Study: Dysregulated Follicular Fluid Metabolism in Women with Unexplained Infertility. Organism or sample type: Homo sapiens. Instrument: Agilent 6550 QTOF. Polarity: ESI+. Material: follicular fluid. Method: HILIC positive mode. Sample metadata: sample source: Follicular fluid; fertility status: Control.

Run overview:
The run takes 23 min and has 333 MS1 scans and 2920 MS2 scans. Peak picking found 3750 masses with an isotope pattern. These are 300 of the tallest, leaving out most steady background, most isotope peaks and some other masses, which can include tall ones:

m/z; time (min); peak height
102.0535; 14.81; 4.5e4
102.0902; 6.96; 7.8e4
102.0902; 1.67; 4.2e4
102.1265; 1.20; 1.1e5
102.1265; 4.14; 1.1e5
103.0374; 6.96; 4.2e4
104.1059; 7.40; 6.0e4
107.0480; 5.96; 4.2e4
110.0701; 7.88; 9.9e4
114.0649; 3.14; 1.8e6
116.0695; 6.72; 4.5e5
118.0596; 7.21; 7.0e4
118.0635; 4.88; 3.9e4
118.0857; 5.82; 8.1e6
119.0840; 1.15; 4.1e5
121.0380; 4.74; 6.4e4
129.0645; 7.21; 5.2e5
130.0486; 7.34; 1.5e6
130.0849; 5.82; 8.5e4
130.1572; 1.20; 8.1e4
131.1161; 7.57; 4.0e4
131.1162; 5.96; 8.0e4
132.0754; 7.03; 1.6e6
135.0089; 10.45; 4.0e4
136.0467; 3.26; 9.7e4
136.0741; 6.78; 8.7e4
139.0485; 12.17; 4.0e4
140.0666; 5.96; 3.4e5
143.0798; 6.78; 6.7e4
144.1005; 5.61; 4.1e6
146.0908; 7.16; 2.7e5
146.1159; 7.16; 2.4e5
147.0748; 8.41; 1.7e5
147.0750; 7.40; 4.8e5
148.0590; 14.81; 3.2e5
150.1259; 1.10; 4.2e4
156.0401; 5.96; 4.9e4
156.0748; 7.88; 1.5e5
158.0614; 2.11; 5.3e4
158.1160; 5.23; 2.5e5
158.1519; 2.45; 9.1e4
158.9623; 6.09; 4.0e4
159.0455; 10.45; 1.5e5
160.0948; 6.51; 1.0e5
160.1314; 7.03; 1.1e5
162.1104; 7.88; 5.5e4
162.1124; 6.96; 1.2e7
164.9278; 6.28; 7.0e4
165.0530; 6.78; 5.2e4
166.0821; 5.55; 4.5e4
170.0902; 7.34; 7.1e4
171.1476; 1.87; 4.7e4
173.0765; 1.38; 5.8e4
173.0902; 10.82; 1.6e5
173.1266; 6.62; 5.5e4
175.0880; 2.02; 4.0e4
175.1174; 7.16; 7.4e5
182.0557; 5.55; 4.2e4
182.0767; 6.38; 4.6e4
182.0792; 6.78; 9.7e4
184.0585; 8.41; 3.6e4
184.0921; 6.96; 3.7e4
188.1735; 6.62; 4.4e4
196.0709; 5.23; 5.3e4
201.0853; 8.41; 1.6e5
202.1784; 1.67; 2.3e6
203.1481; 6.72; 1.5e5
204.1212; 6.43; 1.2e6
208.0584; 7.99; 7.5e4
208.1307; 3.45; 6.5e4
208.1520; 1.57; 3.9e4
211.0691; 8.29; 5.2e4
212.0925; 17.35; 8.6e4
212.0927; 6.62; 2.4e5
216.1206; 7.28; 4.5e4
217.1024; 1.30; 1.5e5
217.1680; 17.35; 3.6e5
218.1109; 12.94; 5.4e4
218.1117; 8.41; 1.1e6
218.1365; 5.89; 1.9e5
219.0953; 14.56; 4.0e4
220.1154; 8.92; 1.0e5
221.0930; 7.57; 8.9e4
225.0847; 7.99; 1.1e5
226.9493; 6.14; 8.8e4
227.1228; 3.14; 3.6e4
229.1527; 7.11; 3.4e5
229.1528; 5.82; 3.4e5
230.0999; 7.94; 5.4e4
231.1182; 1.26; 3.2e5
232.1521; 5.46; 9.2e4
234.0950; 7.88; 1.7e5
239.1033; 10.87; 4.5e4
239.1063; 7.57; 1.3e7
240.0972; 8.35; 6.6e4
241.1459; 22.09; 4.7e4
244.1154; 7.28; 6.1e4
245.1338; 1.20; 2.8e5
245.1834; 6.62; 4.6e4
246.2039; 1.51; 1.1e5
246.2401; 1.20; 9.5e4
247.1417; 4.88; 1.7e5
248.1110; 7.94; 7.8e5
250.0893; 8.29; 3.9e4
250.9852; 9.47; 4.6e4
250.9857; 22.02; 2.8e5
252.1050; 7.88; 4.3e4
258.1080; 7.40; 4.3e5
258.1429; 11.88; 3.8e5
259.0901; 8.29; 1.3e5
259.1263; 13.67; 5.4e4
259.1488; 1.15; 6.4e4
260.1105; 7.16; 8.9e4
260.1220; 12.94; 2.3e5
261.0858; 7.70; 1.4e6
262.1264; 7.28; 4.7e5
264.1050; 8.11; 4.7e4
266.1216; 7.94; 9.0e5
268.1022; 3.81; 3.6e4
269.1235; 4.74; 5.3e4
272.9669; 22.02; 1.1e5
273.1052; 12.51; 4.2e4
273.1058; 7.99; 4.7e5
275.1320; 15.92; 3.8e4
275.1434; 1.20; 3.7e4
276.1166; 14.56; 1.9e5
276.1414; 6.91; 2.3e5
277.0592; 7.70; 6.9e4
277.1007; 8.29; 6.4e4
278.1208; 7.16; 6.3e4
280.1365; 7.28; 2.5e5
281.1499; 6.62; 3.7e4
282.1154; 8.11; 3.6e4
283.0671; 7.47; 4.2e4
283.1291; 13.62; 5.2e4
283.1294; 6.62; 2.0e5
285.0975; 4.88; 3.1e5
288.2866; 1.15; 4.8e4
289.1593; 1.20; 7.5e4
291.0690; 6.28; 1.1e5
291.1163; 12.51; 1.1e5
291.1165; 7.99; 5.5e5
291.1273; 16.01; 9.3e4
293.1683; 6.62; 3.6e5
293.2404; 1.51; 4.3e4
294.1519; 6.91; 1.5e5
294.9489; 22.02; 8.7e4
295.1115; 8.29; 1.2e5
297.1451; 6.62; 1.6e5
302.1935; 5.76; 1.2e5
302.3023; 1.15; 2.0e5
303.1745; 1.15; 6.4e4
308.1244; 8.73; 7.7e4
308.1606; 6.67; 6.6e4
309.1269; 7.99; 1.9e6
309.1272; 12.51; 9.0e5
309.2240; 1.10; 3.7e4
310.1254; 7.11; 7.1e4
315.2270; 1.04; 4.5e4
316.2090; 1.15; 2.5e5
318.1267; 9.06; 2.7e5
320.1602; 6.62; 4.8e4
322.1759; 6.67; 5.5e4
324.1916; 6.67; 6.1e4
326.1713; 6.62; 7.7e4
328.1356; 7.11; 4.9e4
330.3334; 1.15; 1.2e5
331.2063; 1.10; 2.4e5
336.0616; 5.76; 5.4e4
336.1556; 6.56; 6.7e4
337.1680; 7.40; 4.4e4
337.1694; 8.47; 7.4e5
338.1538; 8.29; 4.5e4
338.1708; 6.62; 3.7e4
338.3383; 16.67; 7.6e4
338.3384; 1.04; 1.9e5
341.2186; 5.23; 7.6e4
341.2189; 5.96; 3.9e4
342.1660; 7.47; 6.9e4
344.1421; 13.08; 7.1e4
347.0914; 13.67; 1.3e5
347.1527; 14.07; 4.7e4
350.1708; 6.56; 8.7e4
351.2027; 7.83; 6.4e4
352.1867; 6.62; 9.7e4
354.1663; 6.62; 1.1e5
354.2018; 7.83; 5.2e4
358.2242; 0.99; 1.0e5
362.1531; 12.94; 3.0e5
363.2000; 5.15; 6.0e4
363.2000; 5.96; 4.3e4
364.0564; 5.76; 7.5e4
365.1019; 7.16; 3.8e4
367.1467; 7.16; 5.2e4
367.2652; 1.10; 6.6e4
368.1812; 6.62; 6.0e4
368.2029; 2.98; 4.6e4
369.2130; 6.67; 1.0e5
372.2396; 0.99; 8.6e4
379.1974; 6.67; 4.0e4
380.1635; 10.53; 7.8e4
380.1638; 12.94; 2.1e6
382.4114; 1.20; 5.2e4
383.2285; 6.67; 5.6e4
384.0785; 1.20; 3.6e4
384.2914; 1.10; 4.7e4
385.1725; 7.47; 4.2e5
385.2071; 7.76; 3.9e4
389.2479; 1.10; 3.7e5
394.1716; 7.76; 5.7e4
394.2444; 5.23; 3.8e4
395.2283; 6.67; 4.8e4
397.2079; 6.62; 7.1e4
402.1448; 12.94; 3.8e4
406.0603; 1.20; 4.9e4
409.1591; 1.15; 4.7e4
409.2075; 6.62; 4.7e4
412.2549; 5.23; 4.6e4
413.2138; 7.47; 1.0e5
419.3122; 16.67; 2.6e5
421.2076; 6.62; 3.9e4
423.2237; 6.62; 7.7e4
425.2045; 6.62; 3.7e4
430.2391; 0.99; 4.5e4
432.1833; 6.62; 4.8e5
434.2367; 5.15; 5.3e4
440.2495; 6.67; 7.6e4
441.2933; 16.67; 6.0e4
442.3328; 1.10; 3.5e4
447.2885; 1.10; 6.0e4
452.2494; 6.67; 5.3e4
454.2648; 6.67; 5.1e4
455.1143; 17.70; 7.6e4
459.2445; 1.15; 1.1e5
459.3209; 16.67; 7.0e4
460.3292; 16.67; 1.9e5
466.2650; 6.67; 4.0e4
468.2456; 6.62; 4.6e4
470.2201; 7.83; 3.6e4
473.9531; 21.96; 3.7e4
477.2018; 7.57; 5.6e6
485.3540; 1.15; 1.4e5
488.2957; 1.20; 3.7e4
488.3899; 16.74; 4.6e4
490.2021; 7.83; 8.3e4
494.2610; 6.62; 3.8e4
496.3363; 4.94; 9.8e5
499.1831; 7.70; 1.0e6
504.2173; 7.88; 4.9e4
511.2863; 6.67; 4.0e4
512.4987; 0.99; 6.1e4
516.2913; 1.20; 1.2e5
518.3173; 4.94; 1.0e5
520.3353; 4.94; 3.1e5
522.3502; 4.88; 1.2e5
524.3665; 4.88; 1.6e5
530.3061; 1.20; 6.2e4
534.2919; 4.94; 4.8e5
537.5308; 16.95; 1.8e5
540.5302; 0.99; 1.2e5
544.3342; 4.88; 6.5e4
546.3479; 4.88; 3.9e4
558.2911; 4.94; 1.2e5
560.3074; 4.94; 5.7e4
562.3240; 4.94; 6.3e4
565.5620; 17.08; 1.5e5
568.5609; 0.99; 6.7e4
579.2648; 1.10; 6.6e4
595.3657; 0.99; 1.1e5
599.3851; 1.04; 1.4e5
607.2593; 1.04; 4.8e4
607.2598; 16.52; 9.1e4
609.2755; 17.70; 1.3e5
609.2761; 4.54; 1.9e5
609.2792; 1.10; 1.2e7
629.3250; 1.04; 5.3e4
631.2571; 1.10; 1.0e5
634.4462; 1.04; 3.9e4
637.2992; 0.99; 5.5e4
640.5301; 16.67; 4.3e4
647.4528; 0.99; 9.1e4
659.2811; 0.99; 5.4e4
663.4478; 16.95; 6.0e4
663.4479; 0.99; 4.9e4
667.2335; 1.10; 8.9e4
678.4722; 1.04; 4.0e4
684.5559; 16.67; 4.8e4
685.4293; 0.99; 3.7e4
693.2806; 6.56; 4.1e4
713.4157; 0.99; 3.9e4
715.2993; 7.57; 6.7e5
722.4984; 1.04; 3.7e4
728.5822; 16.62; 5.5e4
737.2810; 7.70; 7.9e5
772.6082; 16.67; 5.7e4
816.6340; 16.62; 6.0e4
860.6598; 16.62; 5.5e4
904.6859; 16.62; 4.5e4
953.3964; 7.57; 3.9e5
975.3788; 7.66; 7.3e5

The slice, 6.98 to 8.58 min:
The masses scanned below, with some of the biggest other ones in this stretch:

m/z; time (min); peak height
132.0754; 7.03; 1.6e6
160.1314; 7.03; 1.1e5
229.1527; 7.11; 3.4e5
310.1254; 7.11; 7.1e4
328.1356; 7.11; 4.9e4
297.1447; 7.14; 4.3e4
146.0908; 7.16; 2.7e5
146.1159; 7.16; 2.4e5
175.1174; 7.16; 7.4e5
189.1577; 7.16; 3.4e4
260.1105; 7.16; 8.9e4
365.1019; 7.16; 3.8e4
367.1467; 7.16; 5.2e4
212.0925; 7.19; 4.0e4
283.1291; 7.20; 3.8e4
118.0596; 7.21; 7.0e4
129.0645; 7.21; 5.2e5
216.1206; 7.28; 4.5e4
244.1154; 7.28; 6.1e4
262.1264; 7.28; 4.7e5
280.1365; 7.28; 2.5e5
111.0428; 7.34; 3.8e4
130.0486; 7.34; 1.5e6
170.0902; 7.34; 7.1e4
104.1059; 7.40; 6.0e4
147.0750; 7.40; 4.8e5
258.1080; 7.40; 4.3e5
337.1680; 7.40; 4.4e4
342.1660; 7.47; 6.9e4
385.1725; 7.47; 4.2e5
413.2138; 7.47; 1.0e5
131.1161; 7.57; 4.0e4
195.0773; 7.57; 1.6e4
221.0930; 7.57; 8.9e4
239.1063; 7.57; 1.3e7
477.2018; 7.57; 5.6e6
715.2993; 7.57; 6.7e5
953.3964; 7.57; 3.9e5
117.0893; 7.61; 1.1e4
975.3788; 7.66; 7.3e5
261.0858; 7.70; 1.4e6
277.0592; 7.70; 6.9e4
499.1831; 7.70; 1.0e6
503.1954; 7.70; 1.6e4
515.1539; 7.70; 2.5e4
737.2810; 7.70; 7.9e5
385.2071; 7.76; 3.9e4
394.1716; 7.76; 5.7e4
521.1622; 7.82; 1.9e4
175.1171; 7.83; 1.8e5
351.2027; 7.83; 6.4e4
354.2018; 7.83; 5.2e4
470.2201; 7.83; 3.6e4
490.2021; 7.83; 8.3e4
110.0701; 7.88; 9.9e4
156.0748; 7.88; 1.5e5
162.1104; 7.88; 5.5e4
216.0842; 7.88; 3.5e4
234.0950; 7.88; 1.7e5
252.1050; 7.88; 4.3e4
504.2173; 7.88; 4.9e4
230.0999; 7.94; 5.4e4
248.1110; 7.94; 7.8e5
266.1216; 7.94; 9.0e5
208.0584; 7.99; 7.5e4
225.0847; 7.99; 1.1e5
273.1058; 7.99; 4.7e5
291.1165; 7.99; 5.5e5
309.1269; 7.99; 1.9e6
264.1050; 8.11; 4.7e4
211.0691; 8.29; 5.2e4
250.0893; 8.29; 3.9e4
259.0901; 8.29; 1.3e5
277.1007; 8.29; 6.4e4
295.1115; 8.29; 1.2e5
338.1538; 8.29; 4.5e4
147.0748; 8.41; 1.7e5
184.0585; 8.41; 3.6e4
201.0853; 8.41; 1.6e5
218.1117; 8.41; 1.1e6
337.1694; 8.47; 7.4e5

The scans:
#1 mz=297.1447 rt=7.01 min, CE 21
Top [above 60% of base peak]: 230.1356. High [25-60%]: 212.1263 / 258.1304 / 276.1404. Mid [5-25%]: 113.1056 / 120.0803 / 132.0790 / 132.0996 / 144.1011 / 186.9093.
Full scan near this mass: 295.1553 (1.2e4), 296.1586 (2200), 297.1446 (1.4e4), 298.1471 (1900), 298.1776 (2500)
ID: Fragments with one fitting formula: 144.1011 C7H14NO2+, 132.0790 C9H10N+, 120.0803 C8H10N+, 113.1056 C6H13N2+.

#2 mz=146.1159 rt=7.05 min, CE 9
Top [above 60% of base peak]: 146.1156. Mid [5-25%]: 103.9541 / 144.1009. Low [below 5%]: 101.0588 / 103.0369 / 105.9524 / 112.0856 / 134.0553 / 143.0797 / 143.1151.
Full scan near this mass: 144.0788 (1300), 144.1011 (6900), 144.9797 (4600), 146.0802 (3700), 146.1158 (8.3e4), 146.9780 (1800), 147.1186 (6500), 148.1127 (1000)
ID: Tentative composition C7H16NO2+. This scan alone may not settle the call.

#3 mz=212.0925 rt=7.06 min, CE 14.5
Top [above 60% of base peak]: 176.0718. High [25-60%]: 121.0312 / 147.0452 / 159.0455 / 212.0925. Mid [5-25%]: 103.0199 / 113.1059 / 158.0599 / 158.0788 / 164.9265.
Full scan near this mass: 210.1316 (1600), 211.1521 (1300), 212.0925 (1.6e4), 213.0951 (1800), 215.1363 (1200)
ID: Formula candidates: C7H18NO4S+, score 0.37. Precursor loses 2 H2O to 176.0718, 3 H2O to 158.0599.

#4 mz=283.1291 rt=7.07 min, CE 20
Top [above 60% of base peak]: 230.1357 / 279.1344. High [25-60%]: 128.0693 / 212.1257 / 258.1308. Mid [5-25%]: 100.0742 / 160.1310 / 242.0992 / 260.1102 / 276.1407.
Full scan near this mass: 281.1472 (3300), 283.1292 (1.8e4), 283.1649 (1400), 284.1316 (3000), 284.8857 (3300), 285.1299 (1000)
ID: Tentative composition C10H23N2O5S+. This scan alone may not settle the call. Much of the strong signal is not assigned to this ion.

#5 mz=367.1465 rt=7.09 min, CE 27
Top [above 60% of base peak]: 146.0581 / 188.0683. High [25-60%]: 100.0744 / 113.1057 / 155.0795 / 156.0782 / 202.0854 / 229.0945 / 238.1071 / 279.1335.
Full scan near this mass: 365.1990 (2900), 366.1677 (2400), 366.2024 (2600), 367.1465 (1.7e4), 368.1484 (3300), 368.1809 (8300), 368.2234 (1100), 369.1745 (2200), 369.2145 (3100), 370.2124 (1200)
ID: Tentative composition C17H23N2O7+. This spectrum alone may not be enough to confirm it. (p = 0.57).
Fragment ions: m/z 100.0744 C5H10NO+ | m/z 113.1057 C6H13N2+ | m/z 146.0581 C9H8NO+ | m/z 155.0795 C7H11N2O2+ | m/z 188.0683 C11H10NO2+ | m/z 202.0854 C12H12NO2+ | m/z 229.0945 C13H13N2O2+ | m/z 238.1071 C15H14N2O+•

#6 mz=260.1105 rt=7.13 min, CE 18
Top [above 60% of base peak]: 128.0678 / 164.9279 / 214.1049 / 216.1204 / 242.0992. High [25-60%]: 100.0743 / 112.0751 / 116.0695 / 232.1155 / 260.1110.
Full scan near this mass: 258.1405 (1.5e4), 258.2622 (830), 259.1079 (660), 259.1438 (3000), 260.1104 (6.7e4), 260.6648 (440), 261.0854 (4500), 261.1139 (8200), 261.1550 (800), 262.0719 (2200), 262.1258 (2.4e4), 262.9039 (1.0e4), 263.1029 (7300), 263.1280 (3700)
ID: Likely formula C11H17NO6 ([M+H]+, ion C11H18NO6+). (p = 0.75).
Fragment ions: m/z 100.0743 C5H10NO+ | m/z 112.0751 C6H10NO+ | m/z 116.0695 C5H10NO2+ | m/z 214.1049 C10H16NO4+ | m/z 216.1204 C10H18NO4+ | m/z 232.1155 C10H18NO5+ | m/z 242.0992 C11H16NO5+ | m/z 260.1110 C11H18NO6+ precursor

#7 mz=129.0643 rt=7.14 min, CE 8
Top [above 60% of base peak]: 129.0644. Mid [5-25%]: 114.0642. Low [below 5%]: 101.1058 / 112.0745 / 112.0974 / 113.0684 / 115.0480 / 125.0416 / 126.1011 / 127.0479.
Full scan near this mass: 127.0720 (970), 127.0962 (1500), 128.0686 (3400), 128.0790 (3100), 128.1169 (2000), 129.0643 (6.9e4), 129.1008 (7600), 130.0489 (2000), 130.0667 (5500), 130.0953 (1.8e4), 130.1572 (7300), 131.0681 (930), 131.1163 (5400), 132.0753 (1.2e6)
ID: Composition C5H9N2O2+; not identified further. This scan alone may not settle the call.

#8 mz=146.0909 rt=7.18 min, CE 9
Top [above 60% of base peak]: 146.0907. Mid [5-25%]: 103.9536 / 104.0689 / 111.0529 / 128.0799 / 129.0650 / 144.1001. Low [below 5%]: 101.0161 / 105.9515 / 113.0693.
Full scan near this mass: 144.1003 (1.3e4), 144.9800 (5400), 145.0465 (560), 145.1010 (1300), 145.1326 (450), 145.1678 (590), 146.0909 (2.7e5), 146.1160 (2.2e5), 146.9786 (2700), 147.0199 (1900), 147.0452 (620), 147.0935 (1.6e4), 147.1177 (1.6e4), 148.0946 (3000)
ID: Tentative composition C5H12N3O2+.

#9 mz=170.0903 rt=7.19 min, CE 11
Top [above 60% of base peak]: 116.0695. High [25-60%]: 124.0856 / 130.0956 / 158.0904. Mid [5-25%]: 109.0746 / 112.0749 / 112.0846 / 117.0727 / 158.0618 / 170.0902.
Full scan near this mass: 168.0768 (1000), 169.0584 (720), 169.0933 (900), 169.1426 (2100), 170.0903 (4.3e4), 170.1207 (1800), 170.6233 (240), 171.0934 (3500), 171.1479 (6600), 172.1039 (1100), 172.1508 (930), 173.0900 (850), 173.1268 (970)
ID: Likely formula C7H11N3O2 ([M+H]+, ion C7H12N3O2+). This scan alone may not settle the call. (p = 0.90).
Ranked candidates: 1-Methyl-L-histidine, Cn1cnc(CC(N)C(=O)O)c1 as [M+H]+: 7% | 3-methylhistidine, C[n+]1c[nH]cc1CC(N)C(=O)O as [M+H]+: 4% | something else: 89%
Fragment ions: m/z 109.0746 C6H9N2+ | m/z 112.0749 C6H10NO+ | m/z 116.0695 C5H10NO2+ | m/z 124.0856 C6H10N3+ | m/z 170.0902 C7H12N3O2+ precursor

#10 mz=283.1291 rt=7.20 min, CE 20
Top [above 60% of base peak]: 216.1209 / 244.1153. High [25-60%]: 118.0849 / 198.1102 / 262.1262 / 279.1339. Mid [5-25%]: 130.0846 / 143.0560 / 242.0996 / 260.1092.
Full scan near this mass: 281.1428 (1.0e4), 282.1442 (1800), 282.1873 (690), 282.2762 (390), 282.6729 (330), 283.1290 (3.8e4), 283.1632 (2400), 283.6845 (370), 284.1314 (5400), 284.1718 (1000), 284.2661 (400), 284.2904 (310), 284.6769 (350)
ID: Tentative composition C10H23N2O5S+. This scan alone may not settle the call. (p = 0.85).
Fragment ions: m/z 118.0849 C5H12NO2+ | m/z 130.0846 C6H12NO2+ | m/z 198.1102 C10H16NO3+ | m/z 216.1209 C10H18NO4+

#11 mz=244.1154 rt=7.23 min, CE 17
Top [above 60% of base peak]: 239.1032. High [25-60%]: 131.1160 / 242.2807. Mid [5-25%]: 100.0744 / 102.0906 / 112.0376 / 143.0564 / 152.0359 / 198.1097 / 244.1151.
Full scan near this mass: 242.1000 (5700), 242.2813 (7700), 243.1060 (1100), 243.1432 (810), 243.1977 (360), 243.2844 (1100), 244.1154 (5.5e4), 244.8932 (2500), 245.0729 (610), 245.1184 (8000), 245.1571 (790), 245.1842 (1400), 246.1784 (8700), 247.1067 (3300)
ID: Composition C11H18NO5+; not identified further. Possibly formed in the source. Much of the strong signal is not assigned to this ion.

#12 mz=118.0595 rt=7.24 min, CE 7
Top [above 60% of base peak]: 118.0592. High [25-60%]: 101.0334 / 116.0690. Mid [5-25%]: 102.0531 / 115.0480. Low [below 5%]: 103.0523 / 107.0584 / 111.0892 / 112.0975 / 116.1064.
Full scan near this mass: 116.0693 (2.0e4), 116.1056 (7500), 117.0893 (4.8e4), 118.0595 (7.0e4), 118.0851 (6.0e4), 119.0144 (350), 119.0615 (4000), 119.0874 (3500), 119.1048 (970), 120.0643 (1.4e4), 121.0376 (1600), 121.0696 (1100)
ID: Precursor loses NH3 to 101.0334. Fragments with one fitting formula: 101.0334 C3H5N2O2+.

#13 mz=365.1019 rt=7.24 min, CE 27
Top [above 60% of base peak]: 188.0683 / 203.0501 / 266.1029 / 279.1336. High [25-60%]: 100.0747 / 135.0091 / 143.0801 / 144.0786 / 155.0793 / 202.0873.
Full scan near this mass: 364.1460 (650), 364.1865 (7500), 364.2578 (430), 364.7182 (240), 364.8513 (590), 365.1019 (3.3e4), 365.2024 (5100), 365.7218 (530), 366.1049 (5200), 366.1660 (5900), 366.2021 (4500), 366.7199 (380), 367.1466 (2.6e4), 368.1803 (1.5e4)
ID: Precursor loses C6H10O5 to 203.0501. Fragments with one fitting formula: 143.0801 C6H11N2O2+.

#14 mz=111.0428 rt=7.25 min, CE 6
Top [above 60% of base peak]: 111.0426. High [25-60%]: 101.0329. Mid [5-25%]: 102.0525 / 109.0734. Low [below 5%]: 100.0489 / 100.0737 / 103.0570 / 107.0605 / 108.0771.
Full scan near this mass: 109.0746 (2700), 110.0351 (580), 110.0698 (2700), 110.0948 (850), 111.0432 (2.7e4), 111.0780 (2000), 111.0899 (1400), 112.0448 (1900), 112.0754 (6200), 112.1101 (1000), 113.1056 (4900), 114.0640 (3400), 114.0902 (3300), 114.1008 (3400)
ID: Not annotated.

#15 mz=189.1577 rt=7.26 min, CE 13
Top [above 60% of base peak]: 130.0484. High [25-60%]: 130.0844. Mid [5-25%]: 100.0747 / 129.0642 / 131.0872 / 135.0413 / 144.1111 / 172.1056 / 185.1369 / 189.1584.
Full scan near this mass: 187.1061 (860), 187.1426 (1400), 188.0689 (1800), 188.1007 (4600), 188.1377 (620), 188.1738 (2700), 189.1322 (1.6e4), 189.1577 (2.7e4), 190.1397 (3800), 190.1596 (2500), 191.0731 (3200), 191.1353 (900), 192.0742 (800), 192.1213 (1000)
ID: Tentative composition C9H21N2O2+. This scan alone may not settle the call. Much of the strong signal is not assigned to this ion.

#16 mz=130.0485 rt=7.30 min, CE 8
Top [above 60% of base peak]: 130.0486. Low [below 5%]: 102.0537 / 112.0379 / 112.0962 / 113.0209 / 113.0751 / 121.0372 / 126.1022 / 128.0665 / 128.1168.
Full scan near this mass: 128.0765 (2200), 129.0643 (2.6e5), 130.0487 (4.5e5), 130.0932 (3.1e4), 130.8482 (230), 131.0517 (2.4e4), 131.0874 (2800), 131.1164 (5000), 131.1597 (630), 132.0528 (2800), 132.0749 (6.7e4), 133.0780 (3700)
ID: Composition C5H8NO3+; not identified further.

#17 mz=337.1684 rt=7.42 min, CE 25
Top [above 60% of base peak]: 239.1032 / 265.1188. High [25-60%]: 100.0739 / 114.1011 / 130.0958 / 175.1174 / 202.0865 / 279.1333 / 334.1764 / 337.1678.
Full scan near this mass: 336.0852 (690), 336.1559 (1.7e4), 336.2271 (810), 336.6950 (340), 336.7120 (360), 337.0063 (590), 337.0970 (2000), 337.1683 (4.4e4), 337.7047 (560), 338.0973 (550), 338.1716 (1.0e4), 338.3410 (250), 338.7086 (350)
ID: Precursor loses C6H10O5 to 175.1174. Fragments with one fitting formula: 130.0958 C5H12N3O+, 114.1011 C5H12N3+.

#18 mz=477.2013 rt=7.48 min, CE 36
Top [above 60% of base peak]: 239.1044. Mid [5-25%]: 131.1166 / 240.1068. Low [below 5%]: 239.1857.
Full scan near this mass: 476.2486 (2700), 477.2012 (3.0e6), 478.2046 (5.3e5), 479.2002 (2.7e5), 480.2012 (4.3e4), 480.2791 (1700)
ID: Composition C16H37N4O8S2+; not identified further. (p = 0.99). Class: Diazinanes.
Fragment ions: m/z 131.1166 C6H15N2O+

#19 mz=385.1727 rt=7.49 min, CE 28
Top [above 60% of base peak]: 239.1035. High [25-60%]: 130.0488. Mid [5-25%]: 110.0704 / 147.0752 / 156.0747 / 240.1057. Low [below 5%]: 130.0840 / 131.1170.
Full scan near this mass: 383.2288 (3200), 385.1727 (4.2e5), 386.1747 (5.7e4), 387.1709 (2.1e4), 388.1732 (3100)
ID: Fragments with one fitting formula: 156.0747 C6H10N3O2+, 147.0752 C5H11N2O3+, 130.0488 C5H8NO3+.

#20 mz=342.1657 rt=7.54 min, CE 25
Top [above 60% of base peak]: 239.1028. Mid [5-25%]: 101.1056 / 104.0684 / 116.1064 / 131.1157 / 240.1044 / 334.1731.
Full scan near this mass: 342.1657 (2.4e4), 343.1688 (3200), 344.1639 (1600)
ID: Composition C20H24NO4+; not identified further. This scan alone may not settle the call. Much of the strong signal is not assigned to this ion.

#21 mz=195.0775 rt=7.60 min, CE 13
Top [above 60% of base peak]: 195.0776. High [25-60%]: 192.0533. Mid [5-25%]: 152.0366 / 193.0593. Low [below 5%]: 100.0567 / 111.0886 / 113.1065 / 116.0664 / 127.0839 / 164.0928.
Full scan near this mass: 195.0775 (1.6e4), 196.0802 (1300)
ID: Fragments with one fitting formula: 113.1065 C6H13N2+.

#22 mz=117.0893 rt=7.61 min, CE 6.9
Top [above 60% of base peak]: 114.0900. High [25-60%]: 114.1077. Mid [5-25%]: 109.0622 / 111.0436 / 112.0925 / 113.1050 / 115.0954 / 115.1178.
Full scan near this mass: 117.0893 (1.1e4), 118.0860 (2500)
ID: Tentative composition C6H13O2+. Possibly formed in the source. Much of the strong signal is not assigned to this ion.

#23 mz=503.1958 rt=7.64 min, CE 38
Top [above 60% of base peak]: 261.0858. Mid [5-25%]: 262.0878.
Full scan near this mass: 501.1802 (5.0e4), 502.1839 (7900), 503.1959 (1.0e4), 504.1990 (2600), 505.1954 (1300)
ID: Formula candidates: C29H31N2O4S+, score 0.16.

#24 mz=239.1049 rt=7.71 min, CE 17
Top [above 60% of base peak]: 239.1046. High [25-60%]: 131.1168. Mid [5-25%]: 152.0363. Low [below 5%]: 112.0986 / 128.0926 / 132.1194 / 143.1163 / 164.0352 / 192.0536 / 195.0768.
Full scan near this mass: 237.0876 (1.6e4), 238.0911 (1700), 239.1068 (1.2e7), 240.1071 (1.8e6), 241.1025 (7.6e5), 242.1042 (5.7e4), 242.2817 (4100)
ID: Formula C8H18N2O4S, ion [M+H]+. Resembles 4-(2-Hydroxyethyl)-1-piperazineethanesulfonic acid (O=S(=O)([O-])CCN1CC[NH+](CCO)CC1) but not peak for peak; possibly an isomer.
Fragment ions: m/z 131.1168 C6H15N2O+ | m/z 143.1163 C7H15N2O+ | m/z 152.0363 C4H10NO3S+ | m/z 239.1046 C8H19N2O4S+ precursor

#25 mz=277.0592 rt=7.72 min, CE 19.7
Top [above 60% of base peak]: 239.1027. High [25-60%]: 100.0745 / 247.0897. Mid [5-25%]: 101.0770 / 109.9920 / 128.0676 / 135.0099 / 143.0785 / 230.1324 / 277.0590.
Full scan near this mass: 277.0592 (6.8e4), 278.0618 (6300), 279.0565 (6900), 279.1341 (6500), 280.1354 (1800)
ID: Composition C8H18KN2O4S+; not identified further. Another ion of the same compound would help confirm this. Much of the strong signal is not assigned to this ion.

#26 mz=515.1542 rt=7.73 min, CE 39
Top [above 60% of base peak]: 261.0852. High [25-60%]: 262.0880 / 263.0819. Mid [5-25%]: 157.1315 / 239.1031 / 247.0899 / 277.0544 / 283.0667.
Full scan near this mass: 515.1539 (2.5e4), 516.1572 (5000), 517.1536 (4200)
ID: Tentative composition C16H36KN4O8S2+. Another ion of the same compound would help confirm this. (p = 0.90).
Fragment ions: m/z 157.1315 C8H17N2O+ | m/z 262.0880 C14H16NO2S+

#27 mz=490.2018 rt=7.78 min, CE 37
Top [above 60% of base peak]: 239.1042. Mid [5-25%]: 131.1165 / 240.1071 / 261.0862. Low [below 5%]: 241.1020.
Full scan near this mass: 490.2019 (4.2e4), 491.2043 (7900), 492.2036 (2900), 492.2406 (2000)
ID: Formula candidates: C17H36N3O11S+, score 0.28.

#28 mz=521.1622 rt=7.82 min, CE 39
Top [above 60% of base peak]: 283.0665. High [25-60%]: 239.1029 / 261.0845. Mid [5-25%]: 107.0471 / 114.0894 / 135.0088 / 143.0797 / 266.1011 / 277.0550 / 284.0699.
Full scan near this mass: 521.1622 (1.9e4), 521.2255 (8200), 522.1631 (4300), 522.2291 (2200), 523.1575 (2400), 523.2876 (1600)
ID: Fragments with one fitting formula: 143.0797 C6H11N2O2+.

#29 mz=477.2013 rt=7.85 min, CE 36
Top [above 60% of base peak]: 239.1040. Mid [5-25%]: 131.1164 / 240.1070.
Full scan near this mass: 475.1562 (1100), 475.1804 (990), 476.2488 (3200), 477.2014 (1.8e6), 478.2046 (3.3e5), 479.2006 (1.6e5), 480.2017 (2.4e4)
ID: Appears at about the same time as scan 24, and the two masses fit one molecule, C8H18N2O4S, as [M+H]+ there and [2M+H]+ here. The ion is then C16H37N4O8S2+.
Fragment ions: m/z 131.1164 C6H15N2O+

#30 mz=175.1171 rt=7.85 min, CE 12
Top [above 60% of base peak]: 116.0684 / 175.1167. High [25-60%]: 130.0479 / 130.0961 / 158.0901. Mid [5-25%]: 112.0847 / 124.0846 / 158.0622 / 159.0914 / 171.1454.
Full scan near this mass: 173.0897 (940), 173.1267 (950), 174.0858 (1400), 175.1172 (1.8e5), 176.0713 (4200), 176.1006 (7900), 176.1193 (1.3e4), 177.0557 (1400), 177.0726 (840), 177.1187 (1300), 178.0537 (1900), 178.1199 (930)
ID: Likely formula C6H14N4O2 ([M+H]+, ion C6H15N4O2+). (p = 0.90). Class: Carboxylic acids and derivatives.
Ranked candidates for C6H14N4O2 [M+H]+: Arginine, NC(N)=NCCCC(N)C(=O)O: 35% | something else: 65%
Fragment ions: m/z 130.0961 C5H12N3O+ | m/z 158.0901 C6H12N3O2+ | m/z 175.1167 C6H15N4O2+ precursor

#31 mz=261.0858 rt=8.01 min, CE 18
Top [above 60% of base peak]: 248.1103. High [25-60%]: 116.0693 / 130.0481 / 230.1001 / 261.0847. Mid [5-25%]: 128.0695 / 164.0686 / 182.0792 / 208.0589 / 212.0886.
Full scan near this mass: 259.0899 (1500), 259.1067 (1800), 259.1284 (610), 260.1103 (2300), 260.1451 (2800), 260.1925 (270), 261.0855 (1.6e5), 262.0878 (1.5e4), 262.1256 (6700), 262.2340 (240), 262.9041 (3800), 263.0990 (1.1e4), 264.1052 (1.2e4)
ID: This mass peaks at the same time as that of scan 25, and the two masses fit one molecule, C8H18N2O4S, as [M+K]+ there and [M+Na]+ here. Without that clue: Not annotated.

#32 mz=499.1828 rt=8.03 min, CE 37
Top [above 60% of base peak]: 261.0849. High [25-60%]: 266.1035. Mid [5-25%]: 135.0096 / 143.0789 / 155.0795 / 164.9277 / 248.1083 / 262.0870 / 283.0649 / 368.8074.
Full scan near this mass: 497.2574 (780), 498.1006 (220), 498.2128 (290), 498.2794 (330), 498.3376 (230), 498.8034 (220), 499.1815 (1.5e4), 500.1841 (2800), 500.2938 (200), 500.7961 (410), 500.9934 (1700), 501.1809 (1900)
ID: This mass peaks at the same time as that of scan 25, and together they fit one molecule, C8H18N2O4S, as [M+K]+ there and [2M+Na]+ here. So this ion is probably C16H36N4NaO8S2+.
Fragment ions: m/z 155.0795 C7H11N2O2+ | m/z 164.9277 CH2NaO4S2+ | m/z 266.1035 C10H20NO5S+

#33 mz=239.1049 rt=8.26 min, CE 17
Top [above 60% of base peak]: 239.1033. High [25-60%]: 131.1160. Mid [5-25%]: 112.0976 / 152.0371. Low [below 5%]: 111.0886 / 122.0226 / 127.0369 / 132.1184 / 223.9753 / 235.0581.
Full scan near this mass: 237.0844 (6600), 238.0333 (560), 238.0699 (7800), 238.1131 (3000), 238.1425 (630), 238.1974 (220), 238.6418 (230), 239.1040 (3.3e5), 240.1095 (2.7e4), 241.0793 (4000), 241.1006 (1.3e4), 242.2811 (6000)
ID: Tentatively 4-(2-Hydroxyethyl)-1-piperazineethanesulfonic acid, O=S(=O)(O)CCN1CCN(CCO)CC1 (C8H18N2O4S, [M+H]+). (p = 0.61).
Ranked candidates for C8H18N2O4S [M+H]+: 4-(2-Hydroxyethyl)-1-piperazineethanesulfonic acid, O=S(=O)(O)CCN1CCN(CCO)CC1: 61% | something else: 39%
Fragment ions: m/z 122.0226 C6H4NO2+ | m/z 131.1160 C6H15N2O+ | m/z 152.0371 C4H10NO3S+ | m/z 239.1033 C8H19N2O4S+ precursor

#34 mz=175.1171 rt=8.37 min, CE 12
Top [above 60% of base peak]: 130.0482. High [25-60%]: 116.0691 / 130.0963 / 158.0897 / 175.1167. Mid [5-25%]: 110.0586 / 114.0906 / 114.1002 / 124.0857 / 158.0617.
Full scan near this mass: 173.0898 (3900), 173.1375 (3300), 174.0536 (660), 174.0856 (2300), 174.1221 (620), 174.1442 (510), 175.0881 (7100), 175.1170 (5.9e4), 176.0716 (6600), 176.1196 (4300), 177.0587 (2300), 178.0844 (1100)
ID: Composition C6H15N4O2+; not identified further. This scan alone may not settle the call.

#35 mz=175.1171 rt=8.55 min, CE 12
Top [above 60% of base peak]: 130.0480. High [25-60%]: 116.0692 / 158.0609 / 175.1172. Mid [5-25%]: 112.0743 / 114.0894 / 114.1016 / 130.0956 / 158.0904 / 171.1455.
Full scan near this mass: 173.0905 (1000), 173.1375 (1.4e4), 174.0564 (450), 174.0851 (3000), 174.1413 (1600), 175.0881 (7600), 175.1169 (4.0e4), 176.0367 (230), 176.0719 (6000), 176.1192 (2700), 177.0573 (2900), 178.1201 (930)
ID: Likely formula C6H14N4O2 ([M+H]+, ion C6H15N4O2+).

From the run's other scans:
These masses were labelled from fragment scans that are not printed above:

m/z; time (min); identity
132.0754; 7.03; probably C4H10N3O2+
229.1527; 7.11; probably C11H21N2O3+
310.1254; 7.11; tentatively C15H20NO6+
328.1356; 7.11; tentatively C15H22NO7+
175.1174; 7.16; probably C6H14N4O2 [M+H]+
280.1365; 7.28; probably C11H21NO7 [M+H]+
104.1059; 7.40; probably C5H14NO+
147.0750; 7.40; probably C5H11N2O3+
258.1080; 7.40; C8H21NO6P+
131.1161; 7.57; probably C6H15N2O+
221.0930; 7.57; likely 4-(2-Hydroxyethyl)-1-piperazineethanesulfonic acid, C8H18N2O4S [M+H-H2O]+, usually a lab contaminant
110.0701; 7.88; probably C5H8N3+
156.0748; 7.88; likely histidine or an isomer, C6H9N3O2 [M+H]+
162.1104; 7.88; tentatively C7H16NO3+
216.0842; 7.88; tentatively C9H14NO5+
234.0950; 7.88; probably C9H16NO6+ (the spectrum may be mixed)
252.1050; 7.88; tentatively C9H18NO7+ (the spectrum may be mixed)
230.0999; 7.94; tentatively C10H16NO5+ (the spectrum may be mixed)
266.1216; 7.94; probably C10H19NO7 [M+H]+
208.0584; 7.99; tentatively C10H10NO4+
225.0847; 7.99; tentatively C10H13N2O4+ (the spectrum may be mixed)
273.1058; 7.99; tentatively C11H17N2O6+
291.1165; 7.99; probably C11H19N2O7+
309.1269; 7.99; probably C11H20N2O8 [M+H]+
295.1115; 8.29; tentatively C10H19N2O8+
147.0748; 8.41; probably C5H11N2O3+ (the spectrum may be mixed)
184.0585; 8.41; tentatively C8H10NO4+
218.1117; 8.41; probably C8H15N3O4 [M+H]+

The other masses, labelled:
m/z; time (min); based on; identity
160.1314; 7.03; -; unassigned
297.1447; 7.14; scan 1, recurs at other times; unassigned (perhaps background, or a peak's tail)
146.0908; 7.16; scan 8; tentatively C5H12N3O2+
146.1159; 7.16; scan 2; tentatively C7H16NO2+
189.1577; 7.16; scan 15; tentatively C9H21N2O2+ (the spectrum may be mixed)
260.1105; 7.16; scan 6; probably C11H17NO6 [M+H]+
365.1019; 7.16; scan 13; unassigned
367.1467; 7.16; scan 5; tentatively C17H23N2O7+
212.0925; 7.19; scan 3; unassigned
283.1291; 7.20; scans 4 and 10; tentatively C10H23N2O5S+ (the spectrum may be mixed)
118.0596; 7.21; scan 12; unassigned
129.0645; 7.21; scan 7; probably C5H9N2O2+
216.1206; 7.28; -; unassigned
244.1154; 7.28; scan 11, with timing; probably [M+H-2H2O]+ of the molecule that gives 280.1365 (C11H21NO7)
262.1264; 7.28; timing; probably [M+H-H2O]+ of the molecule that gives 280.1365 (C11H21NO7)
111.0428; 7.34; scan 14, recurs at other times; unassigned (perhaps background, or a peak's tail)
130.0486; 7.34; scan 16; probably C5H8NO3+
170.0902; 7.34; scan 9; probably C7H11N3O2 [M+H]+
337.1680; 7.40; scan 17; unassigned
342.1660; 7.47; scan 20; probably C20H24NO4+ (the spectrum may be mixed)
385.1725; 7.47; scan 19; unassigned
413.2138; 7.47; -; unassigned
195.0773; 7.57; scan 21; unassigned
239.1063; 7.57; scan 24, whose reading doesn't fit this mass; unassigned
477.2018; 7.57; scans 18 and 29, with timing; probably [2M+H]+ of the molecule that gives 221.0930 (C8H18N2O4S), usually a lab contaminant
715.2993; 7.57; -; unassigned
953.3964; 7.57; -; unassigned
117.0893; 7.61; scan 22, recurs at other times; tentatively C6H13O2+ (the spectrum may be mixed) (perhaps background, or a peak's tail)
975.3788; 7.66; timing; probably [2M+Na]+ of the molecule that gives 499.1831 (tentatively C16H36N4O8S2)
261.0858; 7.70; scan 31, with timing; probably an in-source fragment of the molecule that gives 499.1831 (tentatively C16H36N4O8S2)
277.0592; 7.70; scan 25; probably C8H18KN2O4S+ (the spectrum may be mixed)
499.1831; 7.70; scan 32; tentatively C16H36N4NaO8S2+, which with 515.1539, 975.3788 and 261.0858 fits [M+Na]+ of C16H36N4O8S2
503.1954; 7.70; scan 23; unassigned
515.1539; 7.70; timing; probably [M+K]+ of the molecule that gives 499.1831 (tentatively C16H36N4O8S2)
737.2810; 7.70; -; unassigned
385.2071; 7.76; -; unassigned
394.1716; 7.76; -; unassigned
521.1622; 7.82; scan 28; unassigned
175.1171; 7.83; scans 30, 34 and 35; probably C6H14N4O2 [M+H]+
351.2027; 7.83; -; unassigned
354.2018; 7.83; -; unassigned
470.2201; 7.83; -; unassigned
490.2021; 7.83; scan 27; unassigned
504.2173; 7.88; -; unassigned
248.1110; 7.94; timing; probably [M+H-H2O]+ of the molecule that gives 266.1216 (C10H19NO7)
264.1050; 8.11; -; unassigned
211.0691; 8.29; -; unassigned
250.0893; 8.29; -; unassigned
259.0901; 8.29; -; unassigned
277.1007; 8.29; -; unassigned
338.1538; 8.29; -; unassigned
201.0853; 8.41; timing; probably [M+H-NH3]+ of the molecule that gives 218.1117 (C8H15N3O4)
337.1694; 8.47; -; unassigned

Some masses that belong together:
- At 7.28 min, 3 masses probably come from one molecule, C11H21NO7: 280.1365 [M+H]+, 262.1264 [M+H-H2O]+ and 244.1154 [M+H-2H2O]+.
- At 7.57 min, 2 masses probably come from one molecule, likely 4-(2-Hydroxyethyl)-1-piperazineethanesulfonic acid (C8H18N2O4S), usually a lab contaminant: 221.0930 [M+H-H2O]+ and 477.2018 [2M+H]+.
- At 7.70 min, 4 masses probably come from one molecule, C16H36N4O8S2: 499.1831 [M+Na]+, 515.1539 [M+K]+, 975.3788 [2M+Na]+ and 261.0858 fragment.
- At 7.94 min, 2 masses probably come from one molecule, C10H19NO7: 266.1216 [M+H]+ and 248.1110 [M+H-H2O]+.
- At 8.41 min, 2 masses probably come from one molecule, C8H15N3O4: 218.1117 [M+H]+ and 201.0853 [M+H-NH3]+.